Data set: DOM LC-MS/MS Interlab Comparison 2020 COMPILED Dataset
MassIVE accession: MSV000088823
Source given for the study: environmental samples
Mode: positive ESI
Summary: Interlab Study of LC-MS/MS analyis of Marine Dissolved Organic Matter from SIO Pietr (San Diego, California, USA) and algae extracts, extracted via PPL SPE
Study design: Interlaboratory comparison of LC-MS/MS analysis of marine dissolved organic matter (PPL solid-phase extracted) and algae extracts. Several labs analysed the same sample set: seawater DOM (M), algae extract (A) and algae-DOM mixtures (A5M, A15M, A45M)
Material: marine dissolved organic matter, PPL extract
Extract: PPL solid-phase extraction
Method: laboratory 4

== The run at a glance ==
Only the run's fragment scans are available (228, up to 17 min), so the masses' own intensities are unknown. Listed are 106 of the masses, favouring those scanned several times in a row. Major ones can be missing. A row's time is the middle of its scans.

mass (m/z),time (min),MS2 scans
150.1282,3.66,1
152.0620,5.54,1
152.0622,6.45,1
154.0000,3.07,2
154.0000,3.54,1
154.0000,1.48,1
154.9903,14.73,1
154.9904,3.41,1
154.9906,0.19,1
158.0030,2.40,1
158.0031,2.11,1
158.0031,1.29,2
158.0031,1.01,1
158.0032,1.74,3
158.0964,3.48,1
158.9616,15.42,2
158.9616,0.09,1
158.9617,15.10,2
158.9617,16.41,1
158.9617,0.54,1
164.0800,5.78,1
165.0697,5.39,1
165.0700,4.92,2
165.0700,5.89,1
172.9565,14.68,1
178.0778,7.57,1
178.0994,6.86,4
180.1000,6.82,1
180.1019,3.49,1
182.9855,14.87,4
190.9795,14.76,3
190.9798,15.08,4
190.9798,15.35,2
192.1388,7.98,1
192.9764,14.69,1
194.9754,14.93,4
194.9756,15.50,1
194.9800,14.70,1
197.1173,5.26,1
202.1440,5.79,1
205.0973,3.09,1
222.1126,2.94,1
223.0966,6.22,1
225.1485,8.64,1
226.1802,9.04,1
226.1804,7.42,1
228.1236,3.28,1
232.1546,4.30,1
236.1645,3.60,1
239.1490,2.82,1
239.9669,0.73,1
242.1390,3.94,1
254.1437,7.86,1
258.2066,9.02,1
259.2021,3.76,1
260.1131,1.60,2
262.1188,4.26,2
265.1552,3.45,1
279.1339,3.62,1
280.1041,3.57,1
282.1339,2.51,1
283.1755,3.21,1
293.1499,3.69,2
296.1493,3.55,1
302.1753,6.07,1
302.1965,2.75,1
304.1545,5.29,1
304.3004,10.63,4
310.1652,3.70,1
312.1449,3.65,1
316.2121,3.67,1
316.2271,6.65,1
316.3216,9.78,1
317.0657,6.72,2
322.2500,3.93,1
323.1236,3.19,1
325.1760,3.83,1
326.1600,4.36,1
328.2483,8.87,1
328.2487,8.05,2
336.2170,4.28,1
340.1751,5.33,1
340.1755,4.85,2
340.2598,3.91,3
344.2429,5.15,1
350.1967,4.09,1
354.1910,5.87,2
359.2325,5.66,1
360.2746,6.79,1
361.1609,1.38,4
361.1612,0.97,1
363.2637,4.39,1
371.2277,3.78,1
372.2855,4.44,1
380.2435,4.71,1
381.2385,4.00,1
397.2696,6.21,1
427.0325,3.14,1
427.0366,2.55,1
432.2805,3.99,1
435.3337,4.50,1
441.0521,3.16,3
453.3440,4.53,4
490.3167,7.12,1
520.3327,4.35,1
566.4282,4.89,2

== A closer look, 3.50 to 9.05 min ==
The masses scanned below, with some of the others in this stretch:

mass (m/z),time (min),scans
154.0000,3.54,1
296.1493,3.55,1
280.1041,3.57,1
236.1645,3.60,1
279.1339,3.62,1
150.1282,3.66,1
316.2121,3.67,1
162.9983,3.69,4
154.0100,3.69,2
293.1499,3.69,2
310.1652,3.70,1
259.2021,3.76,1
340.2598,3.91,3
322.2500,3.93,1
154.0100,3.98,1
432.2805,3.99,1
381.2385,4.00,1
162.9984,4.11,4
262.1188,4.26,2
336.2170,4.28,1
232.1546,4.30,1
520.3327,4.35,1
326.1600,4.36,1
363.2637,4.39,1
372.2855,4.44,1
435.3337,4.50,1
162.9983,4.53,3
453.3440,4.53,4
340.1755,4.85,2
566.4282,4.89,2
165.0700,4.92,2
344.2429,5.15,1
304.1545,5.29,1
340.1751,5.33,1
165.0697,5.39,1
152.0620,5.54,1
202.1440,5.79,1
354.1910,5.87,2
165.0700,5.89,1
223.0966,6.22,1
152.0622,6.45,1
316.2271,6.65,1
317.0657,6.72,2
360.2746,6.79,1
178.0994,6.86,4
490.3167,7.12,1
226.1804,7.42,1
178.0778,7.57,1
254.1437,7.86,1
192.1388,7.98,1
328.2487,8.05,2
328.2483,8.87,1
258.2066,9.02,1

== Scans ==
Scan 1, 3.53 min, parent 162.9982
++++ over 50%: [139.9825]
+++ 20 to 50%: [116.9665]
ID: Likely inorganic or metal-containing ion. Confidence 0.65.

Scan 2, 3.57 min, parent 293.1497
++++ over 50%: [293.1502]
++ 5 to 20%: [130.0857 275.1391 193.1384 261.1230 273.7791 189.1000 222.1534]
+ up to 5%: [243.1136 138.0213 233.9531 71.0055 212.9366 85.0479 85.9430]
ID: Likely formula C15H20N2O4 ([M+H]+, ion C15H21N2O4+). Confidence 0.74.
Peak formulas, by exact mass:
  130.0857 C6H12NO2+
  243.1136 C14H15N2O2+
  261.1230 C14H17N2O3+
  275.1391 C15H19N2O3+
  293.1502 C15H21N2O4+ precursor
Structure candidates for C15H20N2O4 [M+H]+, most likely first:
  4-[4-(2-methoxyphenyl)piperazin-1-yl]-4-oxobutanoic acid, COc1ccccc1N1CCN(C(=O)CCC(=O)O)CC1 (0.07)
  CCOC(=O)CN1CC2CC(C1)C(O)n1c2cccc1=O (in silico) (0.03)
  none of these (0.90)

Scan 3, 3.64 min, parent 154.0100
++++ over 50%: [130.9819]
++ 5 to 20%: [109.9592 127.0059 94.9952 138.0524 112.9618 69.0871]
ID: Likely inorganic or metal-containing ion. Confidence 0.65.

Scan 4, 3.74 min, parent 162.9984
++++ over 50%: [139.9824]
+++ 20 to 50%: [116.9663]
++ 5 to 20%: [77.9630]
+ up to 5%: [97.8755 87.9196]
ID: Likely inorganic or metal-containing ion. Confidence 0.65.

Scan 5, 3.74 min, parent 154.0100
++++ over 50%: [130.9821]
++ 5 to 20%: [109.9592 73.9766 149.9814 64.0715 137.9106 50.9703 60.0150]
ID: Likely inorganic or metal-containing ion. Confidence 0.65.

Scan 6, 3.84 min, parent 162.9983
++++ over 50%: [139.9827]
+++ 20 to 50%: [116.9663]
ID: Likely inorganic or metal-containing ion. Confidence 0.65.

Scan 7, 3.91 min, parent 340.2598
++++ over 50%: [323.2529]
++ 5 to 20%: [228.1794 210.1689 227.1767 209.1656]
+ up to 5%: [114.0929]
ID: Composition C18H34N3O3+; not identified further. This scan alone may not settle the call. Much of the strong signal is not assigned to this ion.

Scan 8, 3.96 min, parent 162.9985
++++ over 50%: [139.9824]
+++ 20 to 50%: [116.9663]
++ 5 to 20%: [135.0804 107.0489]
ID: Likely inorganic or metal-containing ion. Confidence 0.80.

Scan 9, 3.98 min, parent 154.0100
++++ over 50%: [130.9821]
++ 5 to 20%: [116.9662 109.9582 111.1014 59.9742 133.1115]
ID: Likely inorganic or metal-containing ion. Confidence 0.80.

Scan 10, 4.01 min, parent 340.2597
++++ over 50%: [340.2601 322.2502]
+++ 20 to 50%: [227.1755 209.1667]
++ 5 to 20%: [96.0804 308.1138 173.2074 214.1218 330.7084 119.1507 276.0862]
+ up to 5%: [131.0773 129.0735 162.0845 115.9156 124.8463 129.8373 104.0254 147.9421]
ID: Tentatively O=C1CCCCCNC(=O)CCCCCNC(=O)CCCCCN1 (C18H33N3O3, [M+H]+). This scan alone may not settle the call. Confidence 0.56.
Peak formulas, by exact mass:
  96.0804 C6H10N+
  227.1755 C12H23N2O2+
  322.2502 C18H32N3O2+
  340.2601 C18H34N3O3+ precursor
Structure candidates, most likely first:
  O=C1CCCCCNC(=O)CCCCCNC(=O)CCCCCN1 as [M+H]+ (0.56)
  6-[6-(6-aminohexanoylamino)hexanoylamino]hexanoic acid, NCCCCCC(=O)NCCCCCC(=O)NCCCCCC(=O)O as [M+H-H2O]+ (0.03)
  none of these (0.41)

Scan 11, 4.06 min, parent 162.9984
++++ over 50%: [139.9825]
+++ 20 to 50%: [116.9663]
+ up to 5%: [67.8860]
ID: Likely inorganic or metal-containing ion. Confidence 0.65.

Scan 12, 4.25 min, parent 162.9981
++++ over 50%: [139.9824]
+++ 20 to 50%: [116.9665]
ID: Likely inorganic or metal-containing ion. Confidence 0.65.

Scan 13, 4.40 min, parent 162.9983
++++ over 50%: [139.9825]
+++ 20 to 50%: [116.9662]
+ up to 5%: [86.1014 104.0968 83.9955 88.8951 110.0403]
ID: Likely inorganic or metal-containing ion. This scan alone may not settle the call. Confidence 0.78.

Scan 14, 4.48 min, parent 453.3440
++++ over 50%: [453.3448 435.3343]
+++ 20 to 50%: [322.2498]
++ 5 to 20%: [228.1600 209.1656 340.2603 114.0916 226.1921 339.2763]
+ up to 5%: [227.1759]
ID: Likely formula C24H44N4O4 ([M+H]+, ion C24H45N4O4+). Confidence 0.90.
Peak formulas, by exact mass:
  114.0916 C6H12NO+
  209.1656 C12H21N2O+
  226.1921 C12H24N3O+
  227.1759 C12H23N2O2+
  228.1600 C12H22NO3+
  322.2498 C18H32N3O2+
  339.2763 C18H35N4O2+
  340.2603 C18H34N3O3+
  435.3343 C24H43N4O3+
  453.3448 C24H45N4O4+ precursor
Structure candidates for C24H44N4O4 [M+H]+, most likely first:
  O=C1CCCCCNC(=O)CCCCCNC(=O)CCCCCNC(=O)CCCCCN1 (0.52)
  none of these (0.48)

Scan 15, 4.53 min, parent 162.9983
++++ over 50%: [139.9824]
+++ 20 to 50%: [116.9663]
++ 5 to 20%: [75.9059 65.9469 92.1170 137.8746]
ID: Likely inorganic or metal-containing ion. Confidence 0.65.

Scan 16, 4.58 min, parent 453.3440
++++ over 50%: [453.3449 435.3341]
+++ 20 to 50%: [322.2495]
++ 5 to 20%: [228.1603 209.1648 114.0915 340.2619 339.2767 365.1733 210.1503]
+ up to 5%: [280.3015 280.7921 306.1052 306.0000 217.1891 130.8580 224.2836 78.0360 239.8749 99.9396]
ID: Likely formula C24H44N4O4 ([M+H]+, ion C24H45N4O4+). Confidence 0.85.
Peak formulas, by exact mass:
  114.0915 C6H12NO+
  209.1648 C12H21N2O+
  228.1603 C12H22NO3+
  322.2495 C18H32N3O2+
  435.3341 C24H43N4O3+
  453.3449 C24H45N4O4+ precursor

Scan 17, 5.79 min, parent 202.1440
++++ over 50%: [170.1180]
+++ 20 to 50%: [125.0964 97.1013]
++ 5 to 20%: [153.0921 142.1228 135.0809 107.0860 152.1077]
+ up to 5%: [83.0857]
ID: Likely formula C10H19NO3 ([M+H]+, ion C10H20NO3+). Confidence 0.98. Class: Fatty Acyls.
Peak formulas, by exact mass:
  83.0857 C6H11+
  97.1013 C7H13+
  107.0860 C8H11+
  125.0964 C8H13O+
  135.0809 C9H11O+
  142.1228 C8H16NO+
  152.1077 C9H14NO+
  153.0921 C9H13O2+
  170.1180 C9H16NO2+
Structure candidates for C10H19NO3 [M+H]+, most likely first:
  methyl 9-amino-9-oxononanoate, COC(=O)CCCCCCCC(N)=O (0.42)
  10-amino-10-oxodecanoic acid, NC(=O)CCCCCCCCC(=O)O (0.03)
  8-amino-3,6-dimethyl-8-oxooctanoic acid, CC(CCC(C)CC(=O)O)CC(N)=O (0.03)
  none of these (0.52)

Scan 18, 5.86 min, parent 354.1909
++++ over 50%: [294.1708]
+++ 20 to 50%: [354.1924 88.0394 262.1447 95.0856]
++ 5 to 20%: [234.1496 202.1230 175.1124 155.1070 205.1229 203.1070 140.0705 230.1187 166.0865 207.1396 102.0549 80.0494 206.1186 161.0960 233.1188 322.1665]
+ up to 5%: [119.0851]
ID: Likely formula C18H27NO6 ([M+H]+, ion C18H28NO6+). Confidence 0.97.
Peak formulas, by exact mass:
  80.0494 C5H6N+
  88.0394 C3H6NO2+
  95.0856 C7H11+
  102.0549 C4H8NO2+
  119.0851 C9H11+
  140.0705 C7H10NO2+
  155.1070 C9H15O2+
  161.0960 C11H13O+
  166.0865 C9H12NO2+
  175.1124 C12H15O+
  202.1230 C13H16NO+
  203.1070 C13H15O2+
  205.1229 C13H17O2+
  206.1186 C12H16NO2+
  234.1496 C14H20NO2+
  262.1447 C15H20NO3+
  294.1708 C16H24NO4+
  322.1665 C17H24NO5+
  354.1924 C18H28NO6+ precursor
Structure candidates for C18H27NO6 [M+H]+, most likely first:
  COC(=O)CC1C(C(C)=CC=CC(C)C(=O)OC)CNC1C(=O)OC (in silico) (0.14)
  none of these (0.86)

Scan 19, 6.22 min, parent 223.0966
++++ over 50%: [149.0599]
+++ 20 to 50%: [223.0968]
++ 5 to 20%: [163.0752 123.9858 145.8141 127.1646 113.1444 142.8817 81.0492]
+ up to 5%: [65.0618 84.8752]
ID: Composition C12H15O4+; not identified further. Confidence 0.98.
Peak formulas, by exact mass:
  149.0599 C9H9O2+
  163.0752 C10H11O2+
  223.0968 C12H15O4+ precursor
Structure candidates for C12H14O4 [M+H]+, most likely first:
  methyl 2-(5-methoxy-2,3-dihydro-1-benzofuran-3-yl)acetate, COC(=O)CC1COc2ccc(OC)cc21 (0.06)
  methyl 2-(6-methoxy-2,3-dihydro-1-benzofuran-3-yl)acetate, COC(=O)CC1COc2cc(OC)ccc21 (0.04)
  none of these (0.90)

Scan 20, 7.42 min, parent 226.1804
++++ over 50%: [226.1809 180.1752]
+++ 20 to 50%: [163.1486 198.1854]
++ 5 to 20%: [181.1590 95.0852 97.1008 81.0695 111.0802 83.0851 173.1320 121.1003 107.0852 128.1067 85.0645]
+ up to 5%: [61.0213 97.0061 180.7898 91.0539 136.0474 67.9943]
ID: Composition C13H24NO2+; not identified further. Confidence 1.00.
Peak formulas, by exact mass:
  81.0695 C6H9+
  83.0851 C6H11+
  85.0645 C5H9O+
  91.0539 C7H7+
  95.0852 C7H11+
  97.1008 C7H13+
  107.0852 C8H11+
  111.0802 C7H11O+
  121.1003 C9H13+
  128.1067 C7H14NO+
  163.1486 C12H19+
  173.1320 C13H17+
  180.1752 C12H22N+
  181.1590 C12H21O+
  198.1854 C12H24NO+
  226.1809 C13H24NO2+ precursor

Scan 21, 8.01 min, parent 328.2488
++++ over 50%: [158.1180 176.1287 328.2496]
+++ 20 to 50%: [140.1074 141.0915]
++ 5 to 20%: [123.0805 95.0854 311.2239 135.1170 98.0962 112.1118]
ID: [M+H]+ of C18H33NO4; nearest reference CC(C)CC1NC(=O)CCCCCCCC(C)OC(=O)CC1O, or a close isomer.
Peak formulas, by exact mass:
  112.1118 C7H14N+
  123.0805 C8H11O+
  135.1170 C10H15+
  140.1074 C8H14NO+
  158.1180 C8H16NO2+
  176.1287 C8H18NO3+
  328.2496 C18H34NO4+ precursor

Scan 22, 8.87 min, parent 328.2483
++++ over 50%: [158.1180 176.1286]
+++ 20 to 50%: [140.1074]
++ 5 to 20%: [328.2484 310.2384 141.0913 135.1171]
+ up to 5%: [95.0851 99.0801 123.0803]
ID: C18H33NO4, [M+H]+: CC(C)CC1NC(=O)CCCCCCCC(C)OC(=O)CC1O or an isomer (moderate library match).
Peak formulas, by exact mass:
  123.0803 C8H11O+
  135.1171 C10H15+
  140.1074 C8H14NO+
  158.1180 C8H16NO2+
  176.1286 C8H18NO3+
  310.2384 C18H32NO3+
  328.2484 C18H34NO4+ precursor

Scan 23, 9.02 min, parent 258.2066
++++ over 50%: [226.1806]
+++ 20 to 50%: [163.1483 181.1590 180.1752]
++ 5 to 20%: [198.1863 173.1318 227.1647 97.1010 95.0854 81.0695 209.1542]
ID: Likely formula C14H27NO3 ([M+H]+, ion C14H28NO3+). Confidence 0.95.
Peak formulas, by exact mass:
  81.0695 C6H9+
  95.0854 C7H11+
  97.1010 C7H13+
  163.1483 C12H19+
  173.1318 C13H17+
  180.1752 C12H22N+
  181.1590 C12H21O+
  198.1863 C12H24NO+
  209.1542 C13H21O2+
  226.1806 C13H24NO2+
  227.1647 C13H23O3+
Structure candidates for C14H27NO3 [M+H]+, most likely first:
  COC(=O)CCCCCCCCCCCC(N)=O (in silico) (0.09)
  14-amino-14-oxotetradecanoic acid, NC(=O)CCCCCCCCCCCCC(=O)O (in silico) (0.03)
  none of these (0.88)

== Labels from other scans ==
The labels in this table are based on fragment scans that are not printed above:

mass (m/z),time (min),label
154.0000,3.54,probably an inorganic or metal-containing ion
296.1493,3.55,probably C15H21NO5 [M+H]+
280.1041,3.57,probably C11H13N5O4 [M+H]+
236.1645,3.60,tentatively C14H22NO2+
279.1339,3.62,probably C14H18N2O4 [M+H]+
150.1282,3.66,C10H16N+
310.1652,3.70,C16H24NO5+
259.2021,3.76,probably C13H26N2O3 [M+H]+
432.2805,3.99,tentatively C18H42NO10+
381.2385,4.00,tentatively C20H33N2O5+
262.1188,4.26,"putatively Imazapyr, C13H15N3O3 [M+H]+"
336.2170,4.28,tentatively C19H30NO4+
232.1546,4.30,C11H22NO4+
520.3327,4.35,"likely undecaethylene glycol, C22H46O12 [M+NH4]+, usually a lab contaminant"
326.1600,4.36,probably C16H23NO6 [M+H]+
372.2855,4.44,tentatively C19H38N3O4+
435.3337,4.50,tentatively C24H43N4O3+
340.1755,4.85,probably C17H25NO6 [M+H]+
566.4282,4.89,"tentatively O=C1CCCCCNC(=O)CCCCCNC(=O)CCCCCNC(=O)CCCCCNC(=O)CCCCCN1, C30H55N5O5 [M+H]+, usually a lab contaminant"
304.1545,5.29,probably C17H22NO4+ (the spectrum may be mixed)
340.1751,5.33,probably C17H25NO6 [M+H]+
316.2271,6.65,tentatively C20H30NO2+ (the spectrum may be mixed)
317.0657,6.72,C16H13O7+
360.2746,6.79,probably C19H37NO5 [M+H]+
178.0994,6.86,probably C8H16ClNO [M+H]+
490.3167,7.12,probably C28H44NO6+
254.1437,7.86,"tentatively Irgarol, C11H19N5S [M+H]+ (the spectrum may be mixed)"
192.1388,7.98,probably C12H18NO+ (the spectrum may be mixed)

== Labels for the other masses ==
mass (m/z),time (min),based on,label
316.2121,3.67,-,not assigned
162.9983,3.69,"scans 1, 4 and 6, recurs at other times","probably an inorganic or metal-containing ion (perhaps background, or a peak's tail)"
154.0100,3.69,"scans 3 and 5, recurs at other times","probably an inorganic or metal-containing ion (perhaps background, or a peak's tail)"
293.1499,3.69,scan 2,probably C15H20N2O4 [M+H]+
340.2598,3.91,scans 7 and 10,"tentatively O=C1CCCCCNC(=O)CCCCCNC(=O)CCCCCN1, C18H33N3O3 [M+H]+, usually a lab contaminant"
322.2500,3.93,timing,"probably [M+H-H2O]+ of the molecule that gives 340.2598 (tentatively O=C1CCCCCNC(=O)CCCCCNC(=O)CCCCCN1), usually a lab contaminant"
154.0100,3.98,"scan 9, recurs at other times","probably an inorganic or metal-containing ion (perhaps background, or a peak's tail)"
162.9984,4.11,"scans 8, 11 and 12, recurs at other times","probably an inorganic or metal-containing ion (perhaps background, or a peak's tail)"
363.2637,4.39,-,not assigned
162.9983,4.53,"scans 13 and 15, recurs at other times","probably an inorganic or metal-containing ion (perhaps background, or a peak's tail)"
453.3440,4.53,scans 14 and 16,probably C24H44N4O4 [M+H]+
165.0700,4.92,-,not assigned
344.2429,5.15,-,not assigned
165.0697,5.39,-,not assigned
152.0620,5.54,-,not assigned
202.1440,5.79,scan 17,probably C10H19NO3 [M+H]+
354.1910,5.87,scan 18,probably C18H27NO6 [M+H]+
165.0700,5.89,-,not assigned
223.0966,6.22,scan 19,C12H15O4+
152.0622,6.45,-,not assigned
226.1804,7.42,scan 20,C13H24NO2+
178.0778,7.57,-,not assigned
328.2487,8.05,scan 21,"tentatively CC(C)CC1NC(=O)CCCCCCCC(C)OC(=O)CC1O or an isomer, C18H33NO4 [M+H]+"
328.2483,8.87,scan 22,"tentatively CC(C)CC1NC(=O)CCCCCCCC(C)OC(=O)CC1O or an isomer, C18H33NO4 [M+H]+"
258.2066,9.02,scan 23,probably C14H27NO3 [M+H]+

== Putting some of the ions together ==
- At 3.91 min, 2 masses probably come from one molecule, tentatively O=C1CCCCCNC(=O)CCCCCNC(=O)CCCCCN1 (C18H33N3O3), usually a lab contaminant: 340.2598 [M+H]+ and 322.2500 [M+H-H2O]+.